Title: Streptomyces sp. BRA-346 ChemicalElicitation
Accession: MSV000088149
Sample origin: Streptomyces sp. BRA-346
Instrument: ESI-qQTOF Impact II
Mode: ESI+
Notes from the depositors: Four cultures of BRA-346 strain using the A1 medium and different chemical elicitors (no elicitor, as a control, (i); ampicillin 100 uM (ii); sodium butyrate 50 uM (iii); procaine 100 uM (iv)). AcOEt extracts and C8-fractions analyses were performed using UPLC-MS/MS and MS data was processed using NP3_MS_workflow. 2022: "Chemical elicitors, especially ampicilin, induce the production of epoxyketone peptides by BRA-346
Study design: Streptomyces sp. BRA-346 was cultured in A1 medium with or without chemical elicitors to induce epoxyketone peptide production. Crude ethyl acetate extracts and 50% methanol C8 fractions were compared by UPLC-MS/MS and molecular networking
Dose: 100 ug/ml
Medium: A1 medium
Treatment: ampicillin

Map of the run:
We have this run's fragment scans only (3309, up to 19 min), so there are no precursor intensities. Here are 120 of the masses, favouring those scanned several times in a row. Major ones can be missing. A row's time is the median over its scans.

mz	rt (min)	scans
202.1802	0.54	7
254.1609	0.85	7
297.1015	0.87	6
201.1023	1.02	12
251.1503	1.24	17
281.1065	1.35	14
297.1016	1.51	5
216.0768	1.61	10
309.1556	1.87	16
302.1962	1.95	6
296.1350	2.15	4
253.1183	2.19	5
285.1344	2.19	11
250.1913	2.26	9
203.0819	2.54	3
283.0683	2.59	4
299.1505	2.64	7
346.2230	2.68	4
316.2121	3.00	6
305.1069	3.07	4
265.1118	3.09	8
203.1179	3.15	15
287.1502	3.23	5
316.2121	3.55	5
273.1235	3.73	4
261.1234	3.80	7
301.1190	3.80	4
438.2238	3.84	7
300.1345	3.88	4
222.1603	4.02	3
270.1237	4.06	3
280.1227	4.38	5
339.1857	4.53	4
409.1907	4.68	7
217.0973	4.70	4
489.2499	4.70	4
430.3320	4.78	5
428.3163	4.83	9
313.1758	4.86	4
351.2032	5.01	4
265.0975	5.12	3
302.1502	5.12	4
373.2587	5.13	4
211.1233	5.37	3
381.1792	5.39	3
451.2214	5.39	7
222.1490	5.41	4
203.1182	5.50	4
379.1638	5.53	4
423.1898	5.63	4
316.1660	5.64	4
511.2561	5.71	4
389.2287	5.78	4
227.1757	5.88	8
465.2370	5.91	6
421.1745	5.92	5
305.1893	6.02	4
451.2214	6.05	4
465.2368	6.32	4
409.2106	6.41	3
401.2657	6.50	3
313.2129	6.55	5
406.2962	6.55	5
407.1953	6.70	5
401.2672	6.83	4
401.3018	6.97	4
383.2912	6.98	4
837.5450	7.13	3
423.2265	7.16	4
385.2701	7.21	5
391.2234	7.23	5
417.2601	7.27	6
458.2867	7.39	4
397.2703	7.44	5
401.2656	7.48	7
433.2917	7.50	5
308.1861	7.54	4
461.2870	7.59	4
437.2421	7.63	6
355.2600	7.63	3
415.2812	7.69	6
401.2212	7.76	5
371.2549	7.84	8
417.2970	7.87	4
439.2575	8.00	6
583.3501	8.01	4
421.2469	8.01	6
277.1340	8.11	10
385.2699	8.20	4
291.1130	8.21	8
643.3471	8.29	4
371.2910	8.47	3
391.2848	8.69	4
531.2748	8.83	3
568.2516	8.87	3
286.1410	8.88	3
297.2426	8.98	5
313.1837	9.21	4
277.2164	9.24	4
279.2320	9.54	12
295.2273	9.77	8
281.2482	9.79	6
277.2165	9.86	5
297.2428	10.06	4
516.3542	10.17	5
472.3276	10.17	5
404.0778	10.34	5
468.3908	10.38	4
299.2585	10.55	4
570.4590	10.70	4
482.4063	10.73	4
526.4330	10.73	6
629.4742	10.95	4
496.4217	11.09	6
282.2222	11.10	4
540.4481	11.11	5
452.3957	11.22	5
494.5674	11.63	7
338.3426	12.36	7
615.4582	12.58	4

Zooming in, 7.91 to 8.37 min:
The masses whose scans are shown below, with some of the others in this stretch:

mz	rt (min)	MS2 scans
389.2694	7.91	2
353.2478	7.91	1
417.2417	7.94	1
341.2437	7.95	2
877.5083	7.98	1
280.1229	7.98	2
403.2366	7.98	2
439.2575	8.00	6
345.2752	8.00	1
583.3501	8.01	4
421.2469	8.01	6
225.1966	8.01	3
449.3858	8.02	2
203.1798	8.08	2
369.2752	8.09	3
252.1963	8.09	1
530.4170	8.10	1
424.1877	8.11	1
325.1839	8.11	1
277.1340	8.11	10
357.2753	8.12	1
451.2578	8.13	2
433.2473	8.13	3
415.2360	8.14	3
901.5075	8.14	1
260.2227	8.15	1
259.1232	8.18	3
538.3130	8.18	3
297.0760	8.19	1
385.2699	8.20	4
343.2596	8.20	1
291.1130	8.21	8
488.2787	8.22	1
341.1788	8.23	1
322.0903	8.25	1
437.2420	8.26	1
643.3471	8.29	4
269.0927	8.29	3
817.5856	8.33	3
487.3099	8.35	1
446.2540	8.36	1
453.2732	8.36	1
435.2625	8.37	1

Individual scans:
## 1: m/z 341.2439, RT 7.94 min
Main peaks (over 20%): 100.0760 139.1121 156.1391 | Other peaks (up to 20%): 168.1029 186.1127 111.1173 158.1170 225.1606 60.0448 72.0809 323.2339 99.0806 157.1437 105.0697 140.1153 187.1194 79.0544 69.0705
Composition C18H33N2O4+; not identified further.
Annotated peaks:
  60.0448 = C2H6NO+
  72.0809 = C4H10N+
  100.0760 = C5H10NO+
  111.1173 = C8H15+
  139.1121 = C9H15O+
  156.1391 = C9H18NO+
  168.1029 = C9H14NO2+
  186.1127 = C9H16NO3+
  225.1606 = C12H21N2O2+
  323.2339 = C18H31N2O3+ (loss of H2O)

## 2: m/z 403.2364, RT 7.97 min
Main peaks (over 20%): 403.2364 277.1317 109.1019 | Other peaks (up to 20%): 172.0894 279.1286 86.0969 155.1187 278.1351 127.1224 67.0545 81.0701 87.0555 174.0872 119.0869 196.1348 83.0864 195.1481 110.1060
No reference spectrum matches. No formula scored well. By mass alone: 155.1187 C8H15N2O+, 109.1019 C8H13+, 86.0969 C5H12N+, 67.0545 C5H7+.

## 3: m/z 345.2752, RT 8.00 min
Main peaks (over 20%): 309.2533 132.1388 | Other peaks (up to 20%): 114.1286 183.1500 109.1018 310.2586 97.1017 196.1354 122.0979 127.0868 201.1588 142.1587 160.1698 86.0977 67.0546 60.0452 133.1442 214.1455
Best ion formula, uncertain: C18H37N2O4+.

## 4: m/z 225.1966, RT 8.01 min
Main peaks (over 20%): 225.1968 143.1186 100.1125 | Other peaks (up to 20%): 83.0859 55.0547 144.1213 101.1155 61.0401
Composition C13H25N2O+; not identified further. Class: Organic carbonic acids and derivatives.
Annotated peaks:
  55.0547 = C4H7+
  83.0859 = C6H11+
  100.1125 = C6H14N+
  143.1186 = C7H15N2O+ (loss of C6H10)
  225.1968 = C13H25N2O+ (precursor)

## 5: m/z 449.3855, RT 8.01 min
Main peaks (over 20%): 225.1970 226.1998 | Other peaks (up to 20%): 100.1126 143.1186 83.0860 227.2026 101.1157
Composition C26H49N4O2+; not identified further. Class: Organic carbonic acids and derivatives.
Annotated peaks:
  100.1126 = C6H14N+
  143.1186 = C7H15N2O+
  225.1970 = C13H25N2O+

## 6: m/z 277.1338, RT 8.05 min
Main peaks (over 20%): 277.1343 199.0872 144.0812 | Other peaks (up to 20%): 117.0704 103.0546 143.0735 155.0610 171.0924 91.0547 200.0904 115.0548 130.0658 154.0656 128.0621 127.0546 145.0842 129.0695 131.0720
Composition C18H17N2O+; not identified further.
Annotated peaks:
  91.0547 = C7H7+
  103.0546 = C8H7+
  115.0548 = C9H7+
  117.0704 = C9H9+
  130.0658 = C9H8N+
  143.0735 = C10H9N+•
  144.0812 = C10H10N+
  154.0656 = C11H8N+
  155.0610 = C10H7N2+
  171.0924 = C11H11N2+
  199.0872 = C12H11N2O+ (loss of C6H6)
  277.1343 = C18H17N2O+ (precursor)

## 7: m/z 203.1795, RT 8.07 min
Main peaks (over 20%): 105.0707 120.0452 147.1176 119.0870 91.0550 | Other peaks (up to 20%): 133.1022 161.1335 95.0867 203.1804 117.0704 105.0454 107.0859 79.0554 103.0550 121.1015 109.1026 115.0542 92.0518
Composition C15H23+; not identified further.
Annotated peaks:
  79.0554 = C6H7+
  91.0550 = C7H7+
  95.0867 = C7H11+
  103.0550 = C8H7+
  105.0707 = C8H9+ (loss of C7H14)
  107.0859 = C8H11+ (loss of C7H12)
  109.1026 = C8H13+ (loss of C7H10)
  117.0704 = C9H9+ (loss of C6H14)
  119.0870 = C9H11+ (loss of C6H12)
  121.1015 = C9H13+ (loss of C6H10)
  133.1022 = C10H13+ (loss of C5H10)
  147.1176 = C11H15+ (loss of C4H8)
  161.1335 = C12H17+ (loss of C3H6)
  203.1804 = C15H23+ (precursor)

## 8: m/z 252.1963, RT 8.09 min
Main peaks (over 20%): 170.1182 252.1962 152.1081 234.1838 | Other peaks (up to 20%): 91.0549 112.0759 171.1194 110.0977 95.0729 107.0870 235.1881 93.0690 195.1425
Composition C15H26NO2+; not identified further.
Annotated peaks:
  91.0549 = C7H7+
  107.0870 = C8H11+
  110.0977 = C7H12N+
  112.0759 = C6H10NO+
  152.1081 = C9H14NO+
  170.1182 = C9H16NO2+ (loss of C6H10)
  252.1962 = C15H26NO2+ (precursor)

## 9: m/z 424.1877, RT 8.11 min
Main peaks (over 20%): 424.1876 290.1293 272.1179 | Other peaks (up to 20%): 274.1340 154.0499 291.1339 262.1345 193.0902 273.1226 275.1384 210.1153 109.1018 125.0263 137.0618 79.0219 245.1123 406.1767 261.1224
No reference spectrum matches. No formula scored well. Neutral losses: C6H10O5 to 262.1345. By mass alone: 109.1018 C8H13+.

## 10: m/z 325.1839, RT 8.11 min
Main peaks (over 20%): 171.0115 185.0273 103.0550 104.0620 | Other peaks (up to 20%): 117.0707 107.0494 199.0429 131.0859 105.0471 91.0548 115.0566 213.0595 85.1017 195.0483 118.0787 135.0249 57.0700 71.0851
Best ion formula, uncertain: C18H29O3S+.
Annotated peaks:
  57.0700 = C4H9+
  71.0851 = C5H11+
  85.1017 = C6H13+
  91.0548 = C7H7+
  103.0550 = C8H7+
  104.0620 = C8H8+•
  107.0494 = C7H7O+
  117.0707 = C9H9+
  131.0859 = C10H11+
  171.0115 = C7H7O3S+
  185.0273 = C8H9O3S+
  195.0483 = C10H11O2S+
  199.0429 = C9H11O3S+
  213.0595 = C10H13O3S+

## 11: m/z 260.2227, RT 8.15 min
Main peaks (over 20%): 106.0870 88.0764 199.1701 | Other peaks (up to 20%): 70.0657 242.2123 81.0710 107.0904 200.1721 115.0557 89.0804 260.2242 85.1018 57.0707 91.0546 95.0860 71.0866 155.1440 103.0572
Likely N,N-bis(2-hydroxyethyl)decanamide, CCCCCCCCCC(=O)N(CCO)CCO (C14H29NO3, [M+H]+). Class: Fatty Acyls.
Candidates for C14H29NO3 [M+H]+, with the chance of each:
  N,N-bis(2-hydroxyethyl)decanamide, CCCCCCCCCC(=O)N(CCO)CCO: 77%
  none of these: 23%
Annotated peaks:
  70.0657 = C4H8N+
  88.0764 = C4H10NO+
  106.0870 = C4H12NO2+ (piece *N(CCO)CCO)
  199.1701 = C12H23O2+ (loss of C2H7NO)
  242.2123 = C14H28NO2+ (loss of H2O)
  260.2242 = C14H30NO3+ (precursor)

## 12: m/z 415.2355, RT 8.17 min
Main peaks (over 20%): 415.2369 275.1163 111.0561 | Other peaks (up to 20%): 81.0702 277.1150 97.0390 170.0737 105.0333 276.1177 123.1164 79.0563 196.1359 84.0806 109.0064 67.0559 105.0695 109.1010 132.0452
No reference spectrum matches. No formula scored well. By mass alone: 111.0561 C5H7N2O+, 109.1010 C8H13+, 105.0695 C8H9+, 84.0806 C5H10N+, 81.0702 C6H9+.

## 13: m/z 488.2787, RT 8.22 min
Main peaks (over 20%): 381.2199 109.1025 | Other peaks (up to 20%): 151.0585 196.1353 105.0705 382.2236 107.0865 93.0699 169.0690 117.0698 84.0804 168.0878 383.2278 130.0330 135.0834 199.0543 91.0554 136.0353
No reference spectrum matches. Formula candidates: C23H42N3O6S+, score 0.12. By mass alone: 117.0698 C9H9+, 109.1025 C8H13+, 107.0865 C8H11+, 105.0705 C8H9+, 93.0699 C7H9+, 84.0804 C5H10N+.

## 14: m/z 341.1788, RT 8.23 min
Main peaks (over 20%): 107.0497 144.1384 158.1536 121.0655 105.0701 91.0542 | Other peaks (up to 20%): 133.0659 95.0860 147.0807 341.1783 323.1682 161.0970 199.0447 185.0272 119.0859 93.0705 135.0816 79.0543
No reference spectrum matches. No formula scored well. Neutral losses: H2O to 323.1682. By mass alone: 135.0816 C9H11O+, 121.0655 C8H9O+, 119.0859 C9H11+, 107.0497 C7H7O+, 105.0701 C8H9+, 95.0860 C7H11+, 93.0705 C7H9+, 91.0542 C7H7+, 79.0543 C6H7+.

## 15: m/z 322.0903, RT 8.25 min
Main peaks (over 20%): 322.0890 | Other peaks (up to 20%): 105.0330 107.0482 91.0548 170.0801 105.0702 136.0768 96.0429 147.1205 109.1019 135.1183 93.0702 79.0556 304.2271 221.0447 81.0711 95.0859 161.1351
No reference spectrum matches. No formula scored well. By mass alone: 136.0768 C8H10NO+, 109.1019 C8H13+, 105.0702 C8H9+, 95.0859 C7H11+, 93.0702 C7H9+, 91.0548 C7H7+, 81.0711 C6H9+.

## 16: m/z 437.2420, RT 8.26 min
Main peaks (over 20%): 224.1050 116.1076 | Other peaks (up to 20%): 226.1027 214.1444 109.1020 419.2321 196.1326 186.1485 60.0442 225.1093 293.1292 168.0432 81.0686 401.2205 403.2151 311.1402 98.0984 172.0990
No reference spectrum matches. No formula scored well. By mass alone: 116.1076 C6H14NO+, 109.1020 C8H13+, 60.0442 C2H6NO+.

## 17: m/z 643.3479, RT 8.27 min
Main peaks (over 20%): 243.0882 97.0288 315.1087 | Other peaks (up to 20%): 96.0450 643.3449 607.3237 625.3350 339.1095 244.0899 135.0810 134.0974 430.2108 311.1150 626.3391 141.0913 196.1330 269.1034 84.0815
Ion C38H45F2N4O3+; neutral C38H44F2N4O3, RDBE 18; structure open.
Annotated peaks:
  97.0288 = C5H5O2+
  135.0810 = C9H11O+
  243.0882 = C12H11N4O2+
  311.1150 = C16H15N4O3+
  315.1087 = C18H15F2NO2+•
  339.1095 = C20H15F2NO2+•
  430.2108 = C27H26F2N3+
  625.3350 = C38H43F2N4O2+ (loss of H2O)
  643.3449 = C38H45F2N4O3+ (precursor)

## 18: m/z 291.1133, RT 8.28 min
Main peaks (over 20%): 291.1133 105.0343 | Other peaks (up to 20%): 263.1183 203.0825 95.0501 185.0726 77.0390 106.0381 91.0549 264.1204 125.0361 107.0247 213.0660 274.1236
Likely formula C18H14N2O2 ([M+H]+, ion C18H15N2O2+).
Annotated peaks:
  77.0390 = C6H5+
  95.0501 = C6H7O+
  105.0343 = C7H5O+
  185.0726 = C11H9N2O+
  203.0825 = C11H11N2O2+ (loss of C7H4)
  263.1183 = C17H15N2O+ (loss of CO)
  291.1133 = C18H15N2O2+ (precursor)

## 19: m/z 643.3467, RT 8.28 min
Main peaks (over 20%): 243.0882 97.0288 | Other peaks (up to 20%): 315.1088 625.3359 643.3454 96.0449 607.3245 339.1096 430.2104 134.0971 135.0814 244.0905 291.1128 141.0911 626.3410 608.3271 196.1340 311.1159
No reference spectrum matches. Formula candidates: C31H51N2O12+, score 0.13. Neutral losses: H2O to 625.3359. By mass alone: 135.0814 C9H11O+, 134.0971 C9H12N+, 96.0449 C5H6NO+.

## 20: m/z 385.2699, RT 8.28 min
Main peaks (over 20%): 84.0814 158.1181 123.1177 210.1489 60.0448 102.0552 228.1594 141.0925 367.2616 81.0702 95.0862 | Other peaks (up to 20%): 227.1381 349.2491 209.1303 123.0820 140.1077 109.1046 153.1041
Composition C20H37N2O5+; not identified further.
Annotated peaks:
  60.0448 = C2H6NO+
  81.0702 = C6H9+
  84.0814 = C5H10N+
  95.0862 = C7H11+
  102.0552 = C4H8NO2+
  123.0820 = C8H11O+
  123.1177 = C9H15+
  140.1077 = C8H14NO+
  141.0925 = C8H13O2+
  158.1181 = C8H16NO2+
  209.1303 = C11H17N2O2+
  210.1489 = C12H20NO2+
  228.1594 = C12H22NO3+
  349.2491 = C20H33N2O3+ (loss of 2 H2O)
  367.2616 = C20H35N2O4+ (loss of H2O)

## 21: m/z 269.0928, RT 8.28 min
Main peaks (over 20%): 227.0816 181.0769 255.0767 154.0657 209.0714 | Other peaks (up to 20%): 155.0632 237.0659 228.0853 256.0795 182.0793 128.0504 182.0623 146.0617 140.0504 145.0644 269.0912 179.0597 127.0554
Likely formula C15H12N2O3 ([M+H]+, ion C15H13N2O3+). Class: Harmala alkaloids.
Candidates for C15H12N2O3 [M+H]+, with the chance of each:
  COC(=O)c1cc2c([nH]c3ccccc32)c(C(C)=O)n1: 14%
  COC(=O)c1cc2c([nH]c3ccccc32)c(C=CO)n1 (in silico): 9%
  COC(=O)c1nc(C=O)c2[nH]c3ccccc3c2c1C: 6%
  none of these: 71%
Annotated peaks:
  128.0504 = C9H6N+
  154.0657 = C11H8N+
  181.0769 = C12H9N2+ (loss of C3H4O3)
  209.0714 = C13H9N2O+ (loss of C2H4O2)
  227.0816 = C13H11N2O2+ (loss of C2H2O)
  237.0659 = C14H9N2O2+ (loss of CH4O)
  255.0767 = C14H11N2O3+ (loss of CH2)
  269.0912 = C15H13N2O3+ (precursor)

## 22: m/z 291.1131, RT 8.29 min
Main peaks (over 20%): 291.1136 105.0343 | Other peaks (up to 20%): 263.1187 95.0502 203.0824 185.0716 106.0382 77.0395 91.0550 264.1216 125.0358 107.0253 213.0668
Likely formula C18H14N2O2 ([M+H]+, ion C18H15N2O2+).
Annotated peaks:
  77.0395 = C6H5+
  95.0502 = C6H7O+
  105.0343 = C7H5O+
  185.0716 = C11H9N2O+
  203.0824 = C11H11N2O2+ (loss of C7H4)
  263.1187 = C17H15N2O+ (loss of CO)
  291.1136 = C18H15N2O2+ (precursor)

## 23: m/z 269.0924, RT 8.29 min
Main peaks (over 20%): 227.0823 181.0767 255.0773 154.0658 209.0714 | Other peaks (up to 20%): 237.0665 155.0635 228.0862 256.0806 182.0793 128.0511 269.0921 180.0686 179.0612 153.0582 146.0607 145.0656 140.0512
Likely formula C15H12N2O3 ([M+H]+, ion C15H13N2O3+). Class: Harmala alkaloids.
Candidates for C15H12N2O3 [M+H]+, with the chance of each:
  COC(=O)c1cc2c([nH]c3ccccc32)c(C(C)=O)n1: 14%
  COC(=O)c1cc2c([nH]c3ccccc32)c(C=CO)n1 (in silico): 9%
  COC(=O)c1nc(C=O)c2[nH]c3ccccc3c2c1C: 6%
  none of these: 71%
Annotated peaks:
  154.0658 = C11H8N+
  181.0767 = C12H9N2+ (loss of C3H4O3)
  209.0714 = C13H9N2O+ (loss of C2H4O2)
  227.0823 = C13H11N2O2+ (loss of C2H2O)
  237.0665 = C14H9N2O2+ (loss of CH4O)
  255.0773 = C14H11N2O3+ (loss of CH2)
  269.0921 = C15H13N2O3+ (precursor)

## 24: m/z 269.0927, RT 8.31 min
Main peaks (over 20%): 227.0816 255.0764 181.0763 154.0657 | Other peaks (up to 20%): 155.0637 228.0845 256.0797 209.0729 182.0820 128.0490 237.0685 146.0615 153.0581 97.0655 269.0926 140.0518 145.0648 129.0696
Likely formula C15H12N2O3 ([M+H]+, ion C15H13N2O3+). Class: Harmala alkaloids.
Candidates for C15H12N2O3 [M+H]+, with the chance of each:
  COC(=O)c1cc2c([nH]c3ccccc32)c(C(C)=O)n1: 14%
  COC(=O)c1cc2c([nH]c3ccccc32)c(C=CO)n1 (in silico): 9%
  COC(=O)c1nc(C=O)c2[nH]c3ccccc3c2c1C: 6%
  none of these: 71%
Annotated peaks:
  154.0657 = C11H8N+
  181.0763 = C12H9N2+ (loss of C3H4O3)
  209.0729 = C13H9N2O+ (loss of C2H4O2)
  227.0816 = C13H11N2O2+ (loss of C2H2O)
  255.0764 = C14H11N2O3+ (loss of CH2)
  269.0926 = C15H13N2O3+ (precursor)

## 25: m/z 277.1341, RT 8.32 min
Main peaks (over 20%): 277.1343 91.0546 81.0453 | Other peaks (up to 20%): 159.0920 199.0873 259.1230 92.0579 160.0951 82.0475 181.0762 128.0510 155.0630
Composition C18H17N2O+; not identified further.
Annotated peaks:
  81.0453 = C4H5N2+
  91.0546 = C7H7+
  159.0920 = C10H11N2+
  199.0873 = C12H11N2O+ (loss of C6H6)
  259.1230 = C18H15N2+ (loss of H2O)
  277.1343 = C18H17N2O+ (precursor)

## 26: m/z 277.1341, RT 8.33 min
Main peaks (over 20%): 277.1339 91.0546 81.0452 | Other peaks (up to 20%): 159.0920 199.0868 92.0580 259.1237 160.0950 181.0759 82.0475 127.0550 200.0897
Composition C18H17N2O+; not identified further.
Annotated peaks:
  81.0452 = C4H5N2+
  91.0546 = C7H7+
  159.0920 = C10H11N2+
  199.0868 = C12H11N2O+ (loss of C6H6)
  259.1237 = C18H15N2+ (loss of H2O)
  277.1339 = C18H17N2O+ (precursor)

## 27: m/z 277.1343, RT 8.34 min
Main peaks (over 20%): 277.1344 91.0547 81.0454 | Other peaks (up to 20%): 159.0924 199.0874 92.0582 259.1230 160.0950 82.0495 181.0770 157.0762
Composition C18H17N2O+; not identified further.
Annotated peaks:
  81.0454 = C4H5N2+
  91.0547 = C7H7+
  159.0924 = C10H11N2+
  199.0874 = C12H11N2O+ (loss of C6H6)
  259.1230 = C18H15N2+ (loss of H2O)
  277.1344 = C18H17N2O+ (precursor)

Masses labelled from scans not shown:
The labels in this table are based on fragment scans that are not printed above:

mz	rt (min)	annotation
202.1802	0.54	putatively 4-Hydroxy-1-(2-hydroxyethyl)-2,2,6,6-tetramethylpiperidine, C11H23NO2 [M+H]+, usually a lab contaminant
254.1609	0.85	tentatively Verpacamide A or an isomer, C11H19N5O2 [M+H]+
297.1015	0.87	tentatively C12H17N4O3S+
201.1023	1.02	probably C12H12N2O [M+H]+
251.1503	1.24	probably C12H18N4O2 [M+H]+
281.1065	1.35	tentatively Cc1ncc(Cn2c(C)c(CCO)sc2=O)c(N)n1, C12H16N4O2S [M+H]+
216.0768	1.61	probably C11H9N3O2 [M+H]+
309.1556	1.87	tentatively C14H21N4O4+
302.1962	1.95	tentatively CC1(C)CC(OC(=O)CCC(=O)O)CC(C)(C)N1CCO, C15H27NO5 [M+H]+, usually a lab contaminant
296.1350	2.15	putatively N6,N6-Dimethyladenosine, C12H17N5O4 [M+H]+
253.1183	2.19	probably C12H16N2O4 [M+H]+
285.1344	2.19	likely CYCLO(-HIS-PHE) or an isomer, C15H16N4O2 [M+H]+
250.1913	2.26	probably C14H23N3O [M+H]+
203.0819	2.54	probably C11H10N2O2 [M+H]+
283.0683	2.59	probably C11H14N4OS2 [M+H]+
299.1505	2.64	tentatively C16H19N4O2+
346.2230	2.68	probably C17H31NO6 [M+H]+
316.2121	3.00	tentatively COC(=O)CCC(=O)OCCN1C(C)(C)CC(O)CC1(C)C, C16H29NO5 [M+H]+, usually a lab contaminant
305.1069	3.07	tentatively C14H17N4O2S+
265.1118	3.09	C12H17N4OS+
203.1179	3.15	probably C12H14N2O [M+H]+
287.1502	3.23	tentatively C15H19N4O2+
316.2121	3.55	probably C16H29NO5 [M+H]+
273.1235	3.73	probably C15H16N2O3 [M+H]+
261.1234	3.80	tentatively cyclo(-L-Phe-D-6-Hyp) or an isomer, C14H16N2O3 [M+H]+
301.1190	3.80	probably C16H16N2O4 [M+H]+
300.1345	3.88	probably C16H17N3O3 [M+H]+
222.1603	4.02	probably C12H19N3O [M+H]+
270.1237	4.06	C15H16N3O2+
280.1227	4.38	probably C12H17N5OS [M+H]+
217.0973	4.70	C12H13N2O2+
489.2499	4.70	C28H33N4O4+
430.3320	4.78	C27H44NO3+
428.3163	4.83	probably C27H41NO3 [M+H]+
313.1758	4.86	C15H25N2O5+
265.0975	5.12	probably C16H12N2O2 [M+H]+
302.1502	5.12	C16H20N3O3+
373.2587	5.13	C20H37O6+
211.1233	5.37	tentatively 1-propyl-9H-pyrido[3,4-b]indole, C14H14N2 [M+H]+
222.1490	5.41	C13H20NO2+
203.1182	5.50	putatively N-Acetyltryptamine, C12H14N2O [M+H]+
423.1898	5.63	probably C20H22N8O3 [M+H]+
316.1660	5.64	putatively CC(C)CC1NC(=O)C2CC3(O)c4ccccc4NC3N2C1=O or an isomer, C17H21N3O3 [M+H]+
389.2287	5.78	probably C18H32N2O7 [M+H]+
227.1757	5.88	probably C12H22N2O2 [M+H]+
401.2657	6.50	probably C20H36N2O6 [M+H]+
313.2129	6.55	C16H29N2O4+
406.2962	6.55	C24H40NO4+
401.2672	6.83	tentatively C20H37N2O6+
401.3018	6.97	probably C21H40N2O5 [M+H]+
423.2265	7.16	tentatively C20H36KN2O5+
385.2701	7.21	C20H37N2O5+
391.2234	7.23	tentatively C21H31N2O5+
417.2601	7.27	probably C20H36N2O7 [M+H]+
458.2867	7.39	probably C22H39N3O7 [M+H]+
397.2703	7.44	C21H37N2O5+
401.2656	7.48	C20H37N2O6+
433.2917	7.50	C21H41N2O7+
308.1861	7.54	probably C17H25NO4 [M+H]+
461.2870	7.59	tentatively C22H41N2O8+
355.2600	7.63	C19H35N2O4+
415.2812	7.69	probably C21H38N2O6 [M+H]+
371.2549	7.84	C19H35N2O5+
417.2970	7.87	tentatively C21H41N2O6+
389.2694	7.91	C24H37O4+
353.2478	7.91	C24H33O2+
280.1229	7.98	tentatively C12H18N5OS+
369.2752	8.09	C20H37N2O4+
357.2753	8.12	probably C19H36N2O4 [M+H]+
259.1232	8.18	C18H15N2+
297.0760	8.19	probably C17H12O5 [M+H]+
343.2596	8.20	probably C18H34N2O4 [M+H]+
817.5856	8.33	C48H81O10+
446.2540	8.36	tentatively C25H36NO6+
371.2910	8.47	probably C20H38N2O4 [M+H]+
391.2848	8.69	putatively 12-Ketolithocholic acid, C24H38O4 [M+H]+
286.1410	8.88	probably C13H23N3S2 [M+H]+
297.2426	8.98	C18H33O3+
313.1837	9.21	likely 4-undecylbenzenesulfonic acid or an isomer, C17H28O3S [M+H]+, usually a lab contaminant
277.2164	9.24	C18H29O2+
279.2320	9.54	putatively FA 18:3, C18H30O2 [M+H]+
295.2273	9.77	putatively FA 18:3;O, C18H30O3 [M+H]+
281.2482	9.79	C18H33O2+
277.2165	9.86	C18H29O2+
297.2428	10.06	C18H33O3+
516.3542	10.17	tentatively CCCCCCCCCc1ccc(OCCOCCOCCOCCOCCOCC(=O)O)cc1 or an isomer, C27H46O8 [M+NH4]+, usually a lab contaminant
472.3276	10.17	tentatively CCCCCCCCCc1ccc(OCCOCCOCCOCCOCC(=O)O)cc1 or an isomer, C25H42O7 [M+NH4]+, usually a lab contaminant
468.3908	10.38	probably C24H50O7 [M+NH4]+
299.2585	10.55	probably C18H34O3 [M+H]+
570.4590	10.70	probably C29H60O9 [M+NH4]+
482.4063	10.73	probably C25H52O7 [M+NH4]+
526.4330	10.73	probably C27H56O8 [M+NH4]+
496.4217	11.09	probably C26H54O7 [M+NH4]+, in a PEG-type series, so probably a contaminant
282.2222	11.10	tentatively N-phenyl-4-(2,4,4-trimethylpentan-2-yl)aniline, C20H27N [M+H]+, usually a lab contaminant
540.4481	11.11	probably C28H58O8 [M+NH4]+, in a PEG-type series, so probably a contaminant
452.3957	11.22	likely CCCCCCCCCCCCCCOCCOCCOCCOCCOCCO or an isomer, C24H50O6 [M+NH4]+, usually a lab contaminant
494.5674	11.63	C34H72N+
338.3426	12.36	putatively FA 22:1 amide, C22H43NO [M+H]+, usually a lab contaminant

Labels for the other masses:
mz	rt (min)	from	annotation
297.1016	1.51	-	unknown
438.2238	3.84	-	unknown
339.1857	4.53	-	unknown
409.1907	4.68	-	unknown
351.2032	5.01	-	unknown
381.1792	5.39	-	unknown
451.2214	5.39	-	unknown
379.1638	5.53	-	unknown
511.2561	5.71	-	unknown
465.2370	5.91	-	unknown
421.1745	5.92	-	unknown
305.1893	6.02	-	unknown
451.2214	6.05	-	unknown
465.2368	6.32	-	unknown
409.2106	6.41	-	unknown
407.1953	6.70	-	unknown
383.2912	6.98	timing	probably [M+H-H2O]+ of the molecule that gives 401.3018 (C21H40N2O5)
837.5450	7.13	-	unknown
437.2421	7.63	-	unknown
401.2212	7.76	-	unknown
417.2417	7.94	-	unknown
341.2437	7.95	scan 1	C18H33N2O4+
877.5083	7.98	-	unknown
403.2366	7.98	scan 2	unknown
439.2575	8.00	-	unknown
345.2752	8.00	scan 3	tentatively C18H37N2O4+
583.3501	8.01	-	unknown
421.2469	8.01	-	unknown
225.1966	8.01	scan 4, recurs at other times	C13H25N2O+ (perhaps background, or a peak's tail)
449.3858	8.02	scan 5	C26H49N4O2+
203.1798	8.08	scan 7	C15H23+
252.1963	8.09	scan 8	C15H26NO2+
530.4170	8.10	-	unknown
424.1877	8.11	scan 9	unknown
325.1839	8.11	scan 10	tentatively C18H29O3S+
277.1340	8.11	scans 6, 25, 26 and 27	C18H17N2O+
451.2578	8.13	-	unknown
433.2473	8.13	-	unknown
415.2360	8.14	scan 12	unknown
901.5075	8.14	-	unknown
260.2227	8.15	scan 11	likely N,N-bis(2-hydroxyethyl)decanamide, C14H29NO3 [M+H]+, usually a lab contaminant
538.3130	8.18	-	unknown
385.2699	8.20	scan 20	C20H37N2O5+
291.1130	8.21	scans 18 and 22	probably C18H14N2O2 [M+H]+
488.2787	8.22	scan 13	unknown
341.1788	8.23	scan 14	unknown
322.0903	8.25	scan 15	unknown
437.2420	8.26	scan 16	unknown
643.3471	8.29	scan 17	C38H45F2N4O3+
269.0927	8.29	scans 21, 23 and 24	probably C15H12N2O3 [M+H]+
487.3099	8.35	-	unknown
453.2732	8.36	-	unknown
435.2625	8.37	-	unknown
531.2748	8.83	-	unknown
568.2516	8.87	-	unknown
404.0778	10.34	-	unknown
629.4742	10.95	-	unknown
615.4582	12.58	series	probably an ethoxylated polymer, one of a series 44.026 Da apart in neutral mass

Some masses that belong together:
- At 6.97 min, 2 masses probably come from one molecule, C21H40N2O5: 401.3018 [M+H]+ and 383.2912 [M+H-H2O]+.